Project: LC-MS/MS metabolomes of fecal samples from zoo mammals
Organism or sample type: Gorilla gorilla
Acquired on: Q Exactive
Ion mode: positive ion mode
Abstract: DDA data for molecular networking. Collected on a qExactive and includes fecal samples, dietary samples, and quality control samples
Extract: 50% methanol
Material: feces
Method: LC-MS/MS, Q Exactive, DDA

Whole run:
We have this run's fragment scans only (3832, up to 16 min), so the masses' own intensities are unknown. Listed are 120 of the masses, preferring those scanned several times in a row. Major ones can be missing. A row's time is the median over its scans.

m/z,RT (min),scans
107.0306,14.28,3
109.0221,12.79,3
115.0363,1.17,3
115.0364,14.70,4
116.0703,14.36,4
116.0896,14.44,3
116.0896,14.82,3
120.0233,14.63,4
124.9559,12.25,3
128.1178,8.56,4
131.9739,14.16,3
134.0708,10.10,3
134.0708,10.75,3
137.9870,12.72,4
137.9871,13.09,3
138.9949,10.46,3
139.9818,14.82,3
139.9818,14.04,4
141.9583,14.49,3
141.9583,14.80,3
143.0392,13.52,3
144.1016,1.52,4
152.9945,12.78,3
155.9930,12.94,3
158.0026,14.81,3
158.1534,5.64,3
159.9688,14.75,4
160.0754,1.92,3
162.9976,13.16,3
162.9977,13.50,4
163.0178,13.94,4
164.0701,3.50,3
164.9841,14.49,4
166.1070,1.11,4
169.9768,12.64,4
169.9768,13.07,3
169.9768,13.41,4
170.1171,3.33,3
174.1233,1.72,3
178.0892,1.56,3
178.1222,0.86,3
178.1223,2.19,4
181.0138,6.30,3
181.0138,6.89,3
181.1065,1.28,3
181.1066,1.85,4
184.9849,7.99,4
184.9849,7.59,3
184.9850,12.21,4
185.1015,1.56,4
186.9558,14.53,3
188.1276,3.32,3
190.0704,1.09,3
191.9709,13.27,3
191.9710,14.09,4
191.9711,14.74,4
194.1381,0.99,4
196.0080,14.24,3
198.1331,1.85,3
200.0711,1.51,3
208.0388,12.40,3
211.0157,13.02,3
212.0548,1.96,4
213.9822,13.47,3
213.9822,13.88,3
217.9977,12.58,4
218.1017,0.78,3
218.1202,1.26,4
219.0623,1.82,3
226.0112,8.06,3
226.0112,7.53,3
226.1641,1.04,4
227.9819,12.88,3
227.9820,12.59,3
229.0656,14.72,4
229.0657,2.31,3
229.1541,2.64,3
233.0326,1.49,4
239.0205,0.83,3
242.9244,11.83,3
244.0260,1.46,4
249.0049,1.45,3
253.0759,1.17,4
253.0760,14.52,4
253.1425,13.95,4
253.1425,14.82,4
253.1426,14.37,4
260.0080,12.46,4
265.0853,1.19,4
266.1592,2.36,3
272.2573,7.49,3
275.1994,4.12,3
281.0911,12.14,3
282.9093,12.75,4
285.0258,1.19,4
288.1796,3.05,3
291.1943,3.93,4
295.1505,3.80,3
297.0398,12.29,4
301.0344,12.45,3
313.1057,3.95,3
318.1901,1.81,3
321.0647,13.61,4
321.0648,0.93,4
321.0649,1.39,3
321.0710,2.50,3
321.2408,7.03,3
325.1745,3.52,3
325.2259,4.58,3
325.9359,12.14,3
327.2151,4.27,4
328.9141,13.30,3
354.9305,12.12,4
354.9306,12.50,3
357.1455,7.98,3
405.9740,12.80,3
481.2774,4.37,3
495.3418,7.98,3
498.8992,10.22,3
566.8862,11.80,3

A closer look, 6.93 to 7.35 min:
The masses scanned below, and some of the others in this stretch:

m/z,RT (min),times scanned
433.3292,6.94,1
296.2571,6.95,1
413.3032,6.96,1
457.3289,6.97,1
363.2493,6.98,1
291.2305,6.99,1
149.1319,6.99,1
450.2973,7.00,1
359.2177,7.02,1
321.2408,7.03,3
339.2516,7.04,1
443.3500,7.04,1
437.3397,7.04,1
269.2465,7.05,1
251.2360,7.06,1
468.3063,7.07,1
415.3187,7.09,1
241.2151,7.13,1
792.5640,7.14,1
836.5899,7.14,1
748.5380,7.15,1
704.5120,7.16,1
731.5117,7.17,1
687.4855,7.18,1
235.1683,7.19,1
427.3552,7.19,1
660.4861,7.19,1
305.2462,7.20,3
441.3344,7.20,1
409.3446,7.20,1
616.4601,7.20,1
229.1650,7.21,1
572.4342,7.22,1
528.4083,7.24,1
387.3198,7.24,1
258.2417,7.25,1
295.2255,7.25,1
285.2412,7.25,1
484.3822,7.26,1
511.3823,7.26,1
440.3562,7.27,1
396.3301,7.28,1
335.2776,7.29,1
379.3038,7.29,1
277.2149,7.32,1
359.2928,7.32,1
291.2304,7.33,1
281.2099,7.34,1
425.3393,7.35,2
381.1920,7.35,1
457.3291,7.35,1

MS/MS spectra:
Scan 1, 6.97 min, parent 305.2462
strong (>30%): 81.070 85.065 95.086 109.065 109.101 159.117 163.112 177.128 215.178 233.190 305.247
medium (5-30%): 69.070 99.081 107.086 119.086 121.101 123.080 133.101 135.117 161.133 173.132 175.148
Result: The ion is C20H33O2+. Estimated probability 0.99.
Peak assignments: 69.070 = C5H9+ | 81.070 = C6H9+ | 85.065 = C5H9O+ | 95.086 = C7H11+ | 99.081 = C6H11O+ | 107.086 = C8H11+ | 109.065 = C7H9O+ | 109.101 = C8H13+ | 119.086 = C9H11+ | 121.101 = C9H13+ | 123.080 = C8H11O+ | 133.101 = C10H13+ | 135.117 = C10H15+ | 159.117 = C12H15+ | 161.133 = C12H17+ | 163.112 = C11H15O+ | 173.132 = C13H17+ | 175.148 = C13H19+ | 177.128 = C12H17O+ | 215.178 = C16H23+ (loss of C4H10O2) | 233.190 = C16H25O+ (loss of C4H8O) | 305.247 = precursor

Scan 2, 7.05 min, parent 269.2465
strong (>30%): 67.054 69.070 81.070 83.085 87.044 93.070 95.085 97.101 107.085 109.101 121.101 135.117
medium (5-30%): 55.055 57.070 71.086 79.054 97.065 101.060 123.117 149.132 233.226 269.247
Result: The ion is C17H33O2+. Estimated probability 1.00.
Peak assignments: 55.055 = C4H7+ | 57.070 = C4H9+ | 67.054 = C5H7+ | 69.070 = C5H9+ | 71.086 = C5H11+ | 79.054 = C6H7+ | 81.070 = C6H9+ | 83.085 = C6H11+ | 87.044 = C4H7O2+ | 93.070 = C7H9+ | 95.085 = C7H11+ | 97.065 = C6H9O+ | 97.101 = C7H13+ | 101.060 = C5H9O2+ | 107.085 = C8H11+ | 109.101 = C8H13+ | 121.101 = C9H13+ | 123.117 = C9H15+ | 135.117 = C10H15+ | 233.226 = C17H29+ (loss of 2 H2O) | 269.247 = precursor

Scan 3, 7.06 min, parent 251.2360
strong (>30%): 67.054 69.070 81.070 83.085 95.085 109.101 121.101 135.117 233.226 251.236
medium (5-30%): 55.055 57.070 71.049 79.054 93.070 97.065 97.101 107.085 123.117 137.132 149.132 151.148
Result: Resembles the [M+H-H2O]+ spectrum of FA 18:1 (m/z 265.2526); the precursor differs by -CH2. 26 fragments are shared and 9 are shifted. That gives C17H31O+.
Peak assignments: 55.055 = C4H7+ | 57.070 = C4H9+ | 67.054 = C5H7+ | 69.070 = C5H9+ | 71.049 = C4H7O+ | 79.054 = C6H7+ | 81.070 = C6H9+ | 83.085 = C6H11+ | 93.070 = C7H9+ | 95.085 = C7H11+ | 97.065 = C6H9O+ | 97.101 = C7H13+ | 107.085 = C8H11+ | 109.101 = C8H13+ | 121.101 = C9H13+ | 123.117 = C9H15+ | 135.117 = C10H15+ | 137.132 = C10H17+ | 149.132 = C11H17+ | 151.148 = C11H19+ | 233.226 = C17H29+ (loss of H2O) | 251.236 = precursor

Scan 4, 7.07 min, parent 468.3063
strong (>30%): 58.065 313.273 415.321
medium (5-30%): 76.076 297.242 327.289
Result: The ion is C22H47NO7P+. Estimated probability 0.97.
Peak assignments: 58.065 = C3H8N+ | 76.076 = C3H10NO+ | 297.242 = C18H33O3+ | 313.273 = C19H37O3+ | 327.289 = C20H39O3+

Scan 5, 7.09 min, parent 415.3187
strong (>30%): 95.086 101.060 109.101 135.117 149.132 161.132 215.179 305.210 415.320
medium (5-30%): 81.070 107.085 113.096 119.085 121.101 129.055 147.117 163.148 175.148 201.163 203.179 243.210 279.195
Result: The ion is C27H43O3+. Estimated probability 1.00.
Peak assignments: 81.070 = C6H9+ | 95.086 = C7H11+ | 101.060 = C5H9O2+ | 107.085 = C8H11+ | 109.101 = C8H13+ | 113.096 = C7H13O+ | 119.085 = C9H11+ | 121.101 = C9H13+ | 129.055 = C6H9O3+ | 135.117 = C10H15+ | 147.117 = C11H15+ | 149.132 = C11H17+ | 161.132 = C12H17+ | 163.148 = C12H19+ | 175.148 = C13H19+ | 201.163 = C15H21+ | 203.179 = C15H23+ | 215.179 = C16H23+ | 243.210 = C18H27+ | 279.195 = C17H27O3+ | 305.210 = C19H29O3+ | 415.320 = precursor

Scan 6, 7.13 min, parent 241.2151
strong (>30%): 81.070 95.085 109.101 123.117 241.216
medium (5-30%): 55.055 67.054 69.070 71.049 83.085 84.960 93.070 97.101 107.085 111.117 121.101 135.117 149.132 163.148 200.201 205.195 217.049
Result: The ion is C15H29O2+. Estimated probability 0.99.
Peak assignments: 55.055 = C4H7+ | 67.054 = C5H7+ | 69.070 = C5H9+ | 71.049 = C4H7O+ | 81.070 = C6H9+ | 83.085 = C6H11+ | 93.070 = C7H9+ | 95.085 = C7H11+ | 97.101 = C7H13+ | 107.085 = C8H11+ | 109.101 = C8H13+ | 111.117 = C8H15+ | 121.101 = C9H13+ | 123.117 = C9H15+ | 163.148 = C12H19+ | 205.195 = C15H25+ (loss of 2 H2O) | 241.216 = precursor

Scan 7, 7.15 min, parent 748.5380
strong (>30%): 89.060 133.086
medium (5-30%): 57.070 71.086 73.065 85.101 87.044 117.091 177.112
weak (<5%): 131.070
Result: Tentatively CCCCCCCCCCOCCOCCOCCOCCOCCOCCOCCOCCOCCOCCOCCOCCOCCO or a related isomer (C36H74O14, [M+NH4]+). Estimated probability 0.61. Likely class: Organooxygen compounds.
Peak assignments: 57.070 = C4H9+ | 71.086 = C5H11+ | 73.065 = C4H9O+ | 85.101 = C6H13+ | 87.044 = C4H7O2+ | 89.060 = C4H9O2+ | 117.091 = C6H13O2+ | 133.086 = C6H13O3+ | 177.112 = C8H17O4+

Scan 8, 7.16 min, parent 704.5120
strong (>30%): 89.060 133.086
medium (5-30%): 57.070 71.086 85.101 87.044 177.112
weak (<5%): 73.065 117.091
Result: Tentatively CCCCCCCCCCOCCOCCOCCOCCOCCOCCOCCOCCOCCOCCOCCOCCO or a related isomer (C34H70O13, [M+NH4]+). Estimated probability 0.58.
Peak assignments: 57.070 = C4H9+ | 71.086 = C5H11+ | 73.065 = C4H9O+ | 85.101 = C6H13+ | 87.044 = C4H7O2+ | 89.060 = C4H9O2+ | 117.091 = C6H13O2+ | 133.086 = C6H13O3+ | 177.112 = C8H17O4+

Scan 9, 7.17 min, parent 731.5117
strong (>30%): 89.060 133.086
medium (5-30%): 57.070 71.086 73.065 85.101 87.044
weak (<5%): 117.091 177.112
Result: Appears at about the same time as scan 7, and the two masses fit one molecule, C36H74O14, as [M+NH4]+ there and [M+H]+ here. So this ion is probably C36H75O14+.
Peak assignments: 57.070 = C4H9+ | 71.086 = C5H11+ | 73.065 = C4H9O+ | 85.101 = C6H13+ | 87.044 = C4H7O2+ | 89.060 = C4H9O2+ | 133.086 = C6H13O3+ | 177.112 = C8H17O4+

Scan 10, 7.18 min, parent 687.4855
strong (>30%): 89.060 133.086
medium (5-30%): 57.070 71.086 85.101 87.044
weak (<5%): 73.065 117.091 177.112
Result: Elutes with scan 8, and the two masses fit one molecule, C34H70O13, as [M+NH4]+ there and [M+H]+ here. That would make the ion C34H71O13+.
Peak assignments: 57.070 = C4H9+ | 71.086 = C5H11+ | 73.065 = C4H9O+ | 85.101 = C6H13+ | 87.044 = C4H7O2+ | 89.060 = C4H9O2+ | 117.091 = C6H13O2+ | 133.086 = C6H13O3+ | 177.112 = C8H17O4+

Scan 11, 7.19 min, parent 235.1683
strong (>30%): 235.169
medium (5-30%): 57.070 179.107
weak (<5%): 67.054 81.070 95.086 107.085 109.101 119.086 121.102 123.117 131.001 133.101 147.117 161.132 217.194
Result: The ion is C15H23O2+. Estimated probability 1.00.
Peak assignments: 57.070 = C4H9+ | 81.070 = C6H9+ | 95.086 = C7H11+ | 107.085 = C8H11+ | 109.101 = C8H13+ | 119.086 = C9H11+ | 121.102 = C9H13+ | 133.101 = C10H13+ | 147.117 = C11H15+ (loss of C4H8O2) | 161.132 = C12H17+ (loss of C3H6O2) | 179.107 = C11H15O2+ (loss of C4H8) | 235.169 = precursor

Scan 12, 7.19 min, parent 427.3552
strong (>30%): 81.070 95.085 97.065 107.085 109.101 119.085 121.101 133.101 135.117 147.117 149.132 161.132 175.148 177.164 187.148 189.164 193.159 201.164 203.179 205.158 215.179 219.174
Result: The ion is C29H47O2+. Estimated probability 1.00. Likely class: Prenol lipids.
Peak assignments: 81.070 = C6H9+ | 95.085 = C7H11+ | 97.065 = C6H9O+ | 107.085 = C8H11+ | 109.101 = C8H13+ | 119.085 = C9H11+ | 121.101 = C9H13+ | 133.101 = C10H13+ | 135.117 = C10H15+ | 147.117 = C11H15+ | 149.132 = C11H17+ | 161.132 = C12H17+ | 175.148 = C13H19+ | 177.164 = C13H21+ | 187.148 = C14H19+ | 189.164 = C14H21+ | 193.159 = C13H21O+ | 201.164 = C15H21+ | 203.179 = C15H23+ | 205.158 = C14H21O+ | 215.179 = C16H23+ | 219.174 = C15H23O+

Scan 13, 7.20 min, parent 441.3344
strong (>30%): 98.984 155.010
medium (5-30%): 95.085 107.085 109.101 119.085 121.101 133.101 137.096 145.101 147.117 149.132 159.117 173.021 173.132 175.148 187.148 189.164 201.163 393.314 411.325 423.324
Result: Precursor loses H2O to 423.324, CH2O to 411.325. Small ions: 173.132 C13H17+, 159.117 C12H15+, 149.132 C11H17+, 147.117 C11H15+, 145.101 C11H13+, 137.096 C9H13O+, 133.101 C10H13+, 121.101 C9H13+, 119.085 C9H11+, 109.101 C8H13+, 107.085 C8H11+, 95.085 C7H11+.

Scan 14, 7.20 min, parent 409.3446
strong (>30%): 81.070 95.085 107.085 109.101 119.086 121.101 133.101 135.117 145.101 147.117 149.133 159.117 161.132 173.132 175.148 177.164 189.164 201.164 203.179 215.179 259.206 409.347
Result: The ion is C29H45O+. Estimated probability 1.00.
Peak assignments: 81.070 = C6H9+ | 95.085 = C7H11+ | 107.085 = C8H11+ | 109.101 = C8H13+ | 119.086 = C9H11+ | 121.101 = C9H13+ | 133.101 = C10H13+ | 135.117 = C10H15+ | 145.101 = C11H13+ | 147.117 = C11H15+ | 149.133 = C11H17+ | 159.117 = C12H15+ | 161.132 = C12H17+ | 173.132 = C13H17+ | 175.148 = C13H19+ | 177.164 = C13H21+ | 189.164 = C14H21+ | 201.164 = C15H21+ | 203.179 = C15H23+ | 215.179 = C16H23+ | 259.206 = C18H27O+ | 409.347 = precursor

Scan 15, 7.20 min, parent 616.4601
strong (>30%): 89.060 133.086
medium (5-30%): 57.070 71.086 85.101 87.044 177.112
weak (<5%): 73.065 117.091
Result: Ion C30H66NO11+, likely [M+NH4]+ of C30H62O11; structure open. Estimated probability 0.99.
Ranked candidates for C30H62O11 [M+NH4]+: 46% CCCCCCCCCCOCCOCCOCCOCCOCCOCCOCCOCCOCCOCCO | 54% other
Peak assignments: 57.070 = C4H9+ | 71.086 = C5H11+ | 85.101 = C6H13+ | 87.044 = C4H7O2+ | 89.060 = C4H9O2+ | 133.086 = C6H13O3+ | 177.112 = C8H17O4+

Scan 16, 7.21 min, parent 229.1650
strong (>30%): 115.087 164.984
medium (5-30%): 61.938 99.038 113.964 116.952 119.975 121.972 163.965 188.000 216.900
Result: The ion is C10H21N4O2+. Estimated probability 0.99.
Peak assignments: 115.087 = C5H11N2O+

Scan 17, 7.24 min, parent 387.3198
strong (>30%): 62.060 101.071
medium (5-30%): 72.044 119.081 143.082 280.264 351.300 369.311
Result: Ion C21H43N2O4+, likely [M+H]+ of C21H42N2O4; structure open. Estimated probability 1.00.
Peak assignments: 62.060 = C2H8NO+ | 72.044 = C3H6NO+ | 101.071 = C4H9N2O+ | 119.081 = C4H11N2O2+ | 143.082 = C6H11N2O2+ | 280.264 = C18H34NO+ | 351.300 = C21H39N2O2+ (loss of 2 H2O) | 369.311 = C21H41N2O3+ (loss of H2O)

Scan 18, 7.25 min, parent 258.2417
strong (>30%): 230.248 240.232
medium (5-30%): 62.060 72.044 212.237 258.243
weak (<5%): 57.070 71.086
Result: Ion C15H32NO2+, likely [M+H]+ of C15H31NO2; structure open. Estimated probability 0.92.
Ranked candidates for C15H31NO2 [M+H]+: 20% CCCCCCCCCCCCN(C=O)CCO (in silico) | 80% other
Peak assignments: 57.070 = C4H9+ | 62.060 = C2H8NO+ | 72.044 = C3H6NO+ | 212.237 = C14H30N+ (loss of CH2O2) | 230.248 = C14H32NO+ (loss of CO) | 240.232 = C15H30NO+ (loss of H2O) | 258.243 = precursor

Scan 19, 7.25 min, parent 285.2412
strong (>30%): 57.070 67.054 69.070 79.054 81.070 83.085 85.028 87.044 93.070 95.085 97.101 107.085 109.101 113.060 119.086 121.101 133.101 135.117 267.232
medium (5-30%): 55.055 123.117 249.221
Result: Level 3: related to FA 18:2;O, with -C (-12.0000 Da). (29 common, 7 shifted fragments) Likely C17H32O3, observed as [M+H]+. Treat the relationship as a lead only.
Peak assignments: 55.055 = C4H7+ | 57.070 = C4H9+ | 67.054 = C5H7+ | 69.070 = C5H9+ | 79.054 = C6H7+ | 81.070 = C6H9+ | 83.085 = C6H11+ | 93.070 = C7H9+ | 95.085 = C7H11+ | 97.101 = C7H13+ | 107.085 = C8H11+ | 109.101 = C8H13+ | 119.086 = C9H11+ | 121.101 = C9H13+ | 123.117 = C9H15+ | 133.101 = C10H13+ | 135.117 = C10H15+ | 249.221 = C17H29O+ (loss of 2 H2O) | 267.232 = C17H31O2+ (loss of H2O)

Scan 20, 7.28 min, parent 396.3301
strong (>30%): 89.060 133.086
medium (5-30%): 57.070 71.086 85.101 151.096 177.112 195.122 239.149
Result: Tentatively 2-[2-[2-[2-(2-decoxyethoxy)ethoxy]ethoxy]ethoxy]ethanol, CCCCCCCCCCOCCOCCOCCOCCOCCO or a related isomer (C20H42O6, [M+NH4]+). Estimated probability 0.51.
Peak assignments: 57.070 = C4H9+ | 71.086 = C5H11+ | 85.101 = C6H13+ | 89.060 = C4H9O2+ | 133.086 = C6H13O3+ | 151.096 = C6H15O4+ | 177.112 = C8H17O4+ | 195.122 = C8H19O5+ | 239.149 = C10H23O6+

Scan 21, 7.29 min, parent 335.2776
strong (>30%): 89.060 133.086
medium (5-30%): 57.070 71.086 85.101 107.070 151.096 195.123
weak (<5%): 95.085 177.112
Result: Tentatively 2-[2-[2-(2-decoxyethoxy)ethoxy]ethoxy]ethanol, CCCCCCCCCCOCCOCCOCCOCCO or a related isomer (C18H38O5, [M+H]+). Estimated probability 0.70.
Peak assignments: 57.070 = C4H9+ | 71.086 = C5H11+ | 85.101 = C6H13+ | 95.085 = C7H11+ | 107.070 = C4H11O3+ | 151.096 = C6H15O4+ | 195.123 = C8H19O5+

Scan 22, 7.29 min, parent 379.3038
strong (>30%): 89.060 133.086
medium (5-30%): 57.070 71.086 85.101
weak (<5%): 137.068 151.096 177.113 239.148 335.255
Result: Appears at about the same time as scan 20, and together they fit one molecule, C20H42O6, as [M+NH4]+ there and [M+H]+ here. Tentatively 2-[2-[2-[2-(2-decoxyethoxy)ethoxy]ethoxy]ethoxy]ethanol, CCCCCCCCCCOCCOCCOCCOCCOCCO or a related isomer (C20H42O6, [M+H]+). Estimated probability 0.62. Likely class: Organooxygen compounds.
Peak assignments: 57.070 = C4H9+ | 71.086 = C5H11+ | 85.101 = C6H13+ | 89.060 = C4H9O2+ | 133.086 = C6H13O3+

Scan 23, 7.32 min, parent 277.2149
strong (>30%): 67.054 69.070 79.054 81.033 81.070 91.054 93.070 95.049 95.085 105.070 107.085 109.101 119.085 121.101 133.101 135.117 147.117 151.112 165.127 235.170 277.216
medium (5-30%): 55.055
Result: The ion is C18H29O2+. Estimated probability 1.00.
Peak assignments: 55.055 = C4H7+ | 67.054 = C5H7+ | 69.070 = C5H9+ | 79.054 = C6H7+ | 81.033 = C5H5O+ | 81.070 = C6H9+ | 91.054 = C7H7+ | 93.070 = C7H9+ | 95.049 = C6H7O+ | 95.085 = C7H11+ | 105.070 = C8H9+ | 107.085 = C8H11+ | 109.101 = C8H13+ | 119.085 = C9H11+ | 121.101 = C9H13+ | 133.101 = C10H13+ | 135.117 = C10H15+ | 147.117 = C11H15+ | 151.112 = C10H15O+ | 165.127 = C11H17O+ | 235.170 = C15H23O2+ (loss of C3H6) | 277.216 = precursor

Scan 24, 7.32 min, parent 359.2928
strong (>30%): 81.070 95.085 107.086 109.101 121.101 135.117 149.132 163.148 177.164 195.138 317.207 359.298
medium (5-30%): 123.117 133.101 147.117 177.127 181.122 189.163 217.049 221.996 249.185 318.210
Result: Neutral formula C24H40O3 ([M+H-H2O]+); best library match Lithocholic acid, SMILES CC(CCC(=O)O)C1CCC2C3CCC4CC(O)CCC4(C)C3CCC12C. Isomers are not excluded.
Peak assignments: 81.070 = C6H9+ | 95.085 = C7H11+ | 107.086 = C8H11+ | 109.101 = C8H13+ | 121.101 = C9H13+ | 123.117 = C9H15+ | 133.101 = C10H13+ | 135.117 = C10H15+ | 147.117 = C11H15+ | 149.132 = C11H17+ | 163.148 = C12H19+ | 177.127 = C12H17O+ | 177.164 = C13H21+ | 181.122 = C11H17O2+ | 189.163 = C14H21+ | 195.138 = C12H19O2+ | 249.185 = C16H25O2+ | 359.298 = precursor

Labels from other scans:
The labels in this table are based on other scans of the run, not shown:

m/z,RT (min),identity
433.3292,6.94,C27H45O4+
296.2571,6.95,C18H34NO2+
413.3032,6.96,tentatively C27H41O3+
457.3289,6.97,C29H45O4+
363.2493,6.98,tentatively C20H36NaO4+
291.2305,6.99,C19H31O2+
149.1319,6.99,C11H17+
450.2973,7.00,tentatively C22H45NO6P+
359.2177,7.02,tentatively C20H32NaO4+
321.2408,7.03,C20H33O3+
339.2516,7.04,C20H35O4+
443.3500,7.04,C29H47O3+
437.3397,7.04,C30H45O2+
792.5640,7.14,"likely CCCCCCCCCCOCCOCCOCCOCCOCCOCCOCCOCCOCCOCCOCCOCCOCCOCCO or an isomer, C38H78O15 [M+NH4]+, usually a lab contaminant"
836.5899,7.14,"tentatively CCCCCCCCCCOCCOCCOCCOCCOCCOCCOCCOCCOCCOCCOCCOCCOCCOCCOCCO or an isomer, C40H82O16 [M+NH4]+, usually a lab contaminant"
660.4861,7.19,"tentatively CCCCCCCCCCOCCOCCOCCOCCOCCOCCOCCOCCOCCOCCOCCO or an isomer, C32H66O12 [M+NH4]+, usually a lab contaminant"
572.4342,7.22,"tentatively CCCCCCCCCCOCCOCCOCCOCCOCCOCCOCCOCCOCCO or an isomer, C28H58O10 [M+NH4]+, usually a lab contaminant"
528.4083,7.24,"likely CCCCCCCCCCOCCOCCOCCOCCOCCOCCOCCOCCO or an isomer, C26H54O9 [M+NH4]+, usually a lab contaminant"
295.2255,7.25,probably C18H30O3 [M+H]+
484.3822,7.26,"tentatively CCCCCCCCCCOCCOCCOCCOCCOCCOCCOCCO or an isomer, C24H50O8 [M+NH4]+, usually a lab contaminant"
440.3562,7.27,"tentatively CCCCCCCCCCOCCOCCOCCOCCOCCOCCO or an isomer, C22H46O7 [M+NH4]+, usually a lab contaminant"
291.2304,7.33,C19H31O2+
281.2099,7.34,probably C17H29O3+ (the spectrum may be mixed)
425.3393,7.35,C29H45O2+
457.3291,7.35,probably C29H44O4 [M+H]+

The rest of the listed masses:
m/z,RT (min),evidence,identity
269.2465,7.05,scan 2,C17H33O2+
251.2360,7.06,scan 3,C17H31O+
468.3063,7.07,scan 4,C22H47NO7P+
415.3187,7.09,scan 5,C27H43O3+
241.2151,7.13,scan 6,C15H29O2+
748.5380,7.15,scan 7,"tentatively CCCCCCCCCCOCCOCCOCCOCCOCCOCCOCCOCCOCCOCCOCCOCCOCCO or an isomer, C36H74O14 [M+NH4]+, usually a lab contaminant"
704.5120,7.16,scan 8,"tentatively CCCCCCCCCCOCCOCCOCCOCCOCCOCCOCCOCCOCCOCCOCCOCCO or an isomer, C34H70O13 [M+NH4]+, usually a lab contaminant"
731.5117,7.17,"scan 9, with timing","probably [M+H]+ of the molecule that gives 748.5380 (C36H74O14), usually a lab contaminant"
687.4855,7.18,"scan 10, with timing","probably [M+H]+ of the molecule that gives 704.5120 (C34H70O13), usually a lab contaminant"
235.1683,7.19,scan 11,C15H23O2+
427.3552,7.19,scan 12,C29H47O2+
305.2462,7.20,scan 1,C20H33O2+
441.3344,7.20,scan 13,unlabelled
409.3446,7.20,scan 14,C29H45O+
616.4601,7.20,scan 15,"probably C30H62O11 [M+NH4]+, in a PEG-type series, so probably a contaminant"
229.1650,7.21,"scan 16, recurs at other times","C10H21N4O2+ (perhaps background, or a peak's tail)"
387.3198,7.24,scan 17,probably C21H42N2O4 [M+H]+
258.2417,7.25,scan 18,probably C15H31NO2 [M+H]+
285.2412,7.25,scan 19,probably C17H32O3 [M+H]+
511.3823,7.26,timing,"probably [M+H]+ of the molecule that gives 528.4083 (likely CCCCCCCCCCOCCOCCOCCOCCOCCOCCOCCOCCO or an isomer), usually a lab contaminant"
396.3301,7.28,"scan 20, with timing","probably [M+NH4]+ of the molecule that gives 379.3038 (C20H42O6), usually a lab contaminant"
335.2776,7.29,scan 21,"tentatively 2-[2-[2-(2-decoxyethoxy)ethoxy]ethoxy]ethanol or an isomer, C18H38O5 [M+H]+, usually a lab contaminant"
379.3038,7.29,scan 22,"tentatively 2-[2-[2-[2-(2-decoxyethoxy)ethoxy]ethoxy]ethoxy]ethanol or an isomer, C20H42O6 [M+H]+, usually a lab contaminant"
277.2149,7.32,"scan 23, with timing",probably [M+H-H2O]+ of the molecule that gives 295.2255 (C18H30O3)
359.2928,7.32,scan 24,"putatively Lithocholic acid, C24H40O3 [M+H-H2O]+"
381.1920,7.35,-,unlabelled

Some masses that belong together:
- At 7.15 min, 2 masses probably come from one molecule, tentatively CCCCCCCCCCOCCOCCOCCOCCOCCOCCOCCOCCOCCOCCOCCOCCOCCO or an isomer (C36H74O14), usually a lab contaminant: 748.5380 [M+NH4]+ and 731.5117 [M+H]+.
- At 7.16 min, 2 masses probably come from one molecule, tentatively CCCCCCCCCCOCCOCCOCCOCCOCCOCCOCCOCCOCCOCCOCCOCCO or an isomer (C34H70O13), usually a lab contaminant: 704.5120 [M+NH4]+ and 687.4855 [M+H]+.
- At 7.24 min, 2 masses probably come from one molecule, likely CCCCCCCCCCOCCOCCOCCOCCOCCOCCOCCOCCO or an isomer (C26H54O9), usually a lab contaminant: 528.4083 [M+NH4]+ and 511.3823 [M+H]+.
- At 7.25 min, 2 masses probably come from one molecule, C18H30O3: 295.2255 [M+H]+ and 277.2149 [M+H-H2O]+.
- At 7.29 min, 2 masses probably come from one molecule, tentatively 2-[2-[2-[2-(2-decoxyethoxy)ethoxy]ethoxy]ethoxy]ethanol or an isomer (C20H42O6), usually a lab contaminant: 379.3038 [M+H]+ and 396.3301 [M+NH4]+.